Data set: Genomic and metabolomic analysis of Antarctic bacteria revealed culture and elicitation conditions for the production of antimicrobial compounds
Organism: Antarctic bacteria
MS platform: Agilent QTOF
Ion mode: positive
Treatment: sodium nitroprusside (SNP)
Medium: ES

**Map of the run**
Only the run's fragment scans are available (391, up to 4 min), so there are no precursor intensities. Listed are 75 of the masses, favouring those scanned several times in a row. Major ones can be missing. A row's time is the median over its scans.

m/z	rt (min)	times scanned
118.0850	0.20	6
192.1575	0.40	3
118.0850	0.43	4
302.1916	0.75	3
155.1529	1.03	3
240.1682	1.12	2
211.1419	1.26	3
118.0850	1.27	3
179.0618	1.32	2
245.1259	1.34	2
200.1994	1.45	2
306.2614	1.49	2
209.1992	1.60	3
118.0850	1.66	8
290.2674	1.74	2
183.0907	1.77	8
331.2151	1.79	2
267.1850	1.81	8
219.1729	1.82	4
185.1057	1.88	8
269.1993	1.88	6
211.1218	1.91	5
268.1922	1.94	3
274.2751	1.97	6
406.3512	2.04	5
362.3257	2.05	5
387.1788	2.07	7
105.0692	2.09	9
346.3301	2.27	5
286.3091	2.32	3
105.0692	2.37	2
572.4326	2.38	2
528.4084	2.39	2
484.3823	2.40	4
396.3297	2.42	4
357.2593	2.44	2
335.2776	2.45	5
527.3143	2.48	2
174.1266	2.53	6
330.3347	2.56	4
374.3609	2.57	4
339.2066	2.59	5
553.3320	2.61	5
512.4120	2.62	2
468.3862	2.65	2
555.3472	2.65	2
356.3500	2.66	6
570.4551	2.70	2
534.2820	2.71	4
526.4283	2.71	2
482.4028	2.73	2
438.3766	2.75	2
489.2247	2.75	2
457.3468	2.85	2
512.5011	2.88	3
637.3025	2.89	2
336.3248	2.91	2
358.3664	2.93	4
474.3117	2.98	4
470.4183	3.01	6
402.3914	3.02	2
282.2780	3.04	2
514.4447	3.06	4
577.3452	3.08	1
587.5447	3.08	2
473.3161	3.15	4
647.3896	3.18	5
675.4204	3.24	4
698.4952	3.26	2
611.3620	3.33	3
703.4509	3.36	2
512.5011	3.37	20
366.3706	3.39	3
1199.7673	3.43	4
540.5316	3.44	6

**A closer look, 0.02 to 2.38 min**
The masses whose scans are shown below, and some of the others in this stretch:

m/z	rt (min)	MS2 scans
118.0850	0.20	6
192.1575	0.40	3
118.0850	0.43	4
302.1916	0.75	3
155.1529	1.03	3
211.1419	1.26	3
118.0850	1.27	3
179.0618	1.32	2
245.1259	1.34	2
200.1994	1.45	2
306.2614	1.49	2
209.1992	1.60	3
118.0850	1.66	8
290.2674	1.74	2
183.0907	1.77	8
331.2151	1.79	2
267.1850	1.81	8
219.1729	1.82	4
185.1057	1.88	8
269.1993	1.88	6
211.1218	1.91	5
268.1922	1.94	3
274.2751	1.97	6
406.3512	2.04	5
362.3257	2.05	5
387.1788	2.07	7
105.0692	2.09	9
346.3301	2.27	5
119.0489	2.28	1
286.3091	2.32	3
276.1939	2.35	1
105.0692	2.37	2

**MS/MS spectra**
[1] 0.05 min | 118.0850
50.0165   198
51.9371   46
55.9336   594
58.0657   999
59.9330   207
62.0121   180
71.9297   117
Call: Tentative composition C5H12NO2+. Likely class: Carboxylic acids and derivatives.
Assigned peaks:
m/z 58.0657 C3H8N+ loss of C2H4O2

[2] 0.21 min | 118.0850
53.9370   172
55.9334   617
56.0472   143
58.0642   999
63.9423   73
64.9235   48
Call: The ion is C5H12NO2+. A better scan would help confirm this.
Assigned peaks:
m/z 58.0642 C3H8N+ loss of C2H4O2

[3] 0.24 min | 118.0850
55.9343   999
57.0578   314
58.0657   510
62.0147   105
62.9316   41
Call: Tentative composition C5H12NO2+. Much of the strong signal is not assigned to this ion.

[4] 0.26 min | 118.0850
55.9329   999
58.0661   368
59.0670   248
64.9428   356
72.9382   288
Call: The ion is C5H12NO2+. A better scan would help confirm this. Much of the strong signal is not assigned to this ion.

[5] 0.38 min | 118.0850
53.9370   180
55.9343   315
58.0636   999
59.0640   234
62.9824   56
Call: Tentative composition C5H12NO2+.
Assigned peaks:
m/z 58.0636 C3H8N+ loss of C2H4O2

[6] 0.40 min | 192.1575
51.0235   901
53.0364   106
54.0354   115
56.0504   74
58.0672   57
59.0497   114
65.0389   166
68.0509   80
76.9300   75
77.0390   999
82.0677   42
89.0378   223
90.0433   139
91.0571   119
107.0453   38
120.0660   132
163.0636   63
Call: Tentative composition C9H22NO3+. A better scan would help confirm this.
Candidates for C9H21NO3 [M+H]+, with the chance of each:
Triisopropanolamine, CC(O)CN(CC(C)O)CC(C)O, p=0.14
none of these, p=0.86
Assigned peaks:
m/z 51.0235 C4H3+
m/z 56.0504 C3H6N+
m/z 59.0497 C3H7O+ loss of C6H15NO2
m/z 65.0389 C5H5+
m/z 77.0390 C6H5+
m/z 120.0660 C4H10NO3+ loss of C5H12

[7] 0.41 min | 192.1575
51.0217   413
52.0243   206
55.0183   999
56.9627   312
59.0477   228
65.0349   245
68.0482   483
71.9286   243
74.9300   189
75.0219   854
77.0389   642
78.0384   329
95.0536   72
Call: Tentative composition C9H22NO3+. A better scan would help confirm this.
Candidates for C9H21NO3 [M+H]+, with the chance of each:
Triisopropanolamine, CC(O)CN(CC(C)O)CC(C)O, p=0.14
none of these, p=0.86
Assigned peaks:
m/z 51.0217 C4H3+
m/z 55.0183 C3H3O+
m/z 59.0477 C3H7O+ loss of C6H15NO2
m/z 68.0482 C4H6N+
m/z 77.0389 C6H5+

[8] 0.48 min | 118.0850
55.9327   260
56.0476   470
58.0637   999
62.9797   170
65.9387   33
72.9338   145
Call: The ion is C5H12NO2+. A better scan would help confirm this. Much of the strong signal is not assigned to this ion.

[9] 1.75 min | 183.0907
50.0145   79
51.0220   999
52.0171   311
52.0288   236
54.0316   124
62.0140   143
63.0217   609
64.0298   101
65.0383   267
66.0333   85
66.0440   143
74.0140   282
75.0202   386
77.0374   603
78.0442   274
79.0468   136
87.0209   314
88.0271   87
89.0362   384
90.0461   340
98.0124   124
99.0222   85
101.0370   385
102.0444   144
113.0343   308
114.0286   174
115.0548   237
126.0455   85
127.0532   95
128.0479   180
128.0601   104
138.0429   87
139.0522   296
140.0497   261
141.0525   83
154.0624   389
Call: Likely formula C12H10N2 ([M+H]+, ion C12H11N2+).
Candidates for C12H10N2 [M+H]+, with the chance of each:
5,10-dihydrophenazine, c1ccc2c(c1)Nc1ccccc1N2, p=0.07
9H-carbazol-3-amine, Nc1ccc2[nH]c3ccccc3c2c1, p=0.05
none of these, p=0.88
Assigned peaks:
m/z 51.0220 C4H3+ loss of C8H8N2
m/z 52.0171 C3H2N+ loss of C9H9N
m/z 63.0217 C5H3+ loss of C7H8N2
m/z 65.0383 C5H5+ loss of C7H6N2
m/z 66.0333 C4H4N+ loss of C8H7N
m/z 77.0374 C6H5+ loss of C6H6N2
m/z 101.0370 C8H5+ loss of C4H6N2
m/z 115.0548 C9H7+ loss of C3H4N2
m/z 127.0532 C10H7+ loss of C2H4N2
m/z 128.0479 C9H6N+ loss of C3H5N
m/z 139.0522 C11H7+ loss of CH4N2
m/z 140.0497 C10H6N+ loss of C2H5N

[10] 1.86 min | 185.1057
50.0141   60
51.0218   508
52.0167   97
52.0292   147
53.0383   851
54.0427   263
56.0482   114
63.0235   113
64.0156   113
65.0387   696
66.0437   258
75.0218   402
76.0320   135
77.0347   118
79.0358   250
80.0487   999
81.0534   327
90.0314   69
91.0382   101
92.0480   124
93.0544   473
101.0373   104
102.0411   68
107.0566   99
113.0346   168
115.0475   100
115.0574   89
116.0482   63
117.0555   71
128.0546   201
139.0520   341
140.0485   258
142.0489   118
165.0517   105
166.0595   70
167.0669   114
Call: Likely formula C12H12N2 ([M+H]+, ion C12H13N2+).
Assigned peaks:
m/z 51.0218 C4H3+ loss of C8H10N2
m/z 52.0167 C3H2N+ loss of C9H11N
m/z 53.0383 C4H5+ loss of C8H8N2
m/z 56.0482 C3H6N+ loss of C9H7N
m/z 63.0235 C5H3+ loss of C7H10N2
m/z 65.0387 C5H5+ loss of C7H8N2
m/z 80.0487 C5H6N+ loss of C7H7N
m/z 92.0480 C6H6N+ loss of C6H7N
m/z 101.0373 C8H5+ loss of C4H8N2
m/z 116.0482 C8H6N+ loss of C4H7N
m/z 140.0485 C10H6N+ loss of C2H7N

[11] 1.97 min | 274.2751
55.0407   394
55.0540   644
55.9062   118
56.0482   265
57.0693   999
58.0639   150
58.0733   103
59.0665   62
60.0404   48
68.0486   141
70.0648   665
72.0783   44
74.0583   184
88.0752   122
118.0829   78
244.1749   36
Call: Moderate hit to Lauryldiethanolamine, C(CCCCCCCCC)CCN(CCO)CCO; C16H35NO2 as [M+H]+. The formula is firmer than the structure. Branching and double-bond position are not determined by this spectrum.
Assigned peaks:
m/z 55.0540 C4H7+
m/z 56.0482 C3H6N+
m/z 57.0693 C4H9+
m/z 58.0639 C3H8N+
m/z 68.0486 C4H6N+
m/z 70.0648 C4H8N+
m/z 74.0583 C3H8NO+
m/z 88.0752 C4H10NO+ loss of C12H26O

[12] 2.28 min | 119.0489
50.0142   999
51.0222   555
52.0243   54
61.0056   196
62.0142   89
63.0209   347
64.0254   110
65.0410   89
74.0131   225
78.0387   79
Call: Likely formula C8H6O ([M+H]+, ion C8H7O+).
Assigned peaks:
m/z 51.0222 C4H3+ loss of C4H4O

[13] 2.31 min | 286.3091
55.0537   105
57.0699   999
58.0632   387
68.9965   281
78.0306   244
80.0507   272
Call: Tentative composition C18H40NO+.

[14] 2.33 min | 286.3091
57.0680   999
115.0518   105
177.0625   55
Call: Tentative composition C18H40NO+. A better scan would help confirm this. Much of the strong signal is not assigned to this ion.

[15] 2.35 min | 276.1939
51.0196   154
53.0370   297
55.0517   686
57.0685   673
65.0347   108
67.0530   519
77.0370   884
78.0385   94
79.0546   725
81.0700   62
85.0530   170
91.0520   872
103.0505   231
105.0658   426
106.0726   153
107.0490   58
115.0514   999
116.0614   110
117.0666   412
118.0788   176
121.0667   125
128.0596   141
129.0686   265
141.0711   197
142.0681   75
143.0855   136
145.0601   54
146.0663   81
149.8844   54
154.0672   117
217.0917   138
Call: The ion is C17H26NO2+. A better scan would help confirm this. Much of the strong signal is not assigned to this ion.

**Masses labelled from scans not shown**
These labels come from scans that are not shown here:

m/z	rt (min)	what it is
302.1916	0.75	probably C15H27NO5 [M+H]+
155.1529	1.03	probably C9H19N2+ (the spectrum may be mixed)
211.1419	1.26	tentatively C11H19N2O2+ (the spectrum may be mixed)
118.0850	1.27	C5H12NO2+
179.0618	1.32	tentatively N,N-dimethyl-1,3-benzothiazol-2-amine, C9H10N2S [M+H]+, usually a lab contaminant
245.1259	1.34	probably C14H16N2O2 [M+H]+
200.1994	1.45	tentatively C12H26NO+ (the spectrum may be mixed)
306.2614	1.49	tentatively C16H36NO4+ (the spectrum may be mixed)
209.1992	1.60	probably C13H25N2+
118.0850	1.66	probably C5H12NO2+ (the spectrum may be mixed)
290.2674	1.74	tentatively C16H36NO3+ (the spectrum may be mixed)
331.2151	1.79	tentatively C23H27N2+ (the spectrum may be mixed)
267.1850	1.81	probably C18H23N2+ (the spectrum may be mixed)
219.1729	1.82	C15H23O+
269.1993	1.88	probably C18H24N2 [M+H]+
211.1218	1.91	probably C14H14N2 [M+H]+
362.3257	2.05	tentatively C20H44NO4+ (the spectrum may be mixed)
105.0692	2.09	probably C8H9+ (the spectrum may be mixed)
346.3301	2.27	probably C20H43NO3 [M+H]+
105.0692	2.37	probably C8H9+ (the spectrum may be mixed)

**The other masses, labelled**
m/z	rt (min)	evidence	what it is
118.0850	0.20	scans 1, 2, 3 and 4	tentatively C5H12NO2+
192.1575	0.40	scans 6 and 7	tentatively C9H22NO3+
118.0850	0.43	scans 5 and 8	tentatively C5H12NO2+
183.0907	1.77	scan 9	probably C12H10N2 [M+H]+
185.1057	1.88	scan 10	probably C12H12N2 [M+H]+
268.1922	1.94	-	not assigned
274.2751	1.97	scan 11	tentatively Lauryldiethanolamine or an isomer, C16H35NO2 [M+H]+, usually a lab contaminant
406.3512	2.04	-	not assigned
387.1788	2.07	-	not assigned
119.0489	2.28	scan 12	probably C8H6O [M+H]+
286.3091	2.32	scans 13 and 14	tentatively C18H40NO+
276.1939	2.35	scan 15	probably C17H26NO2+ (the spectrum may be mixed)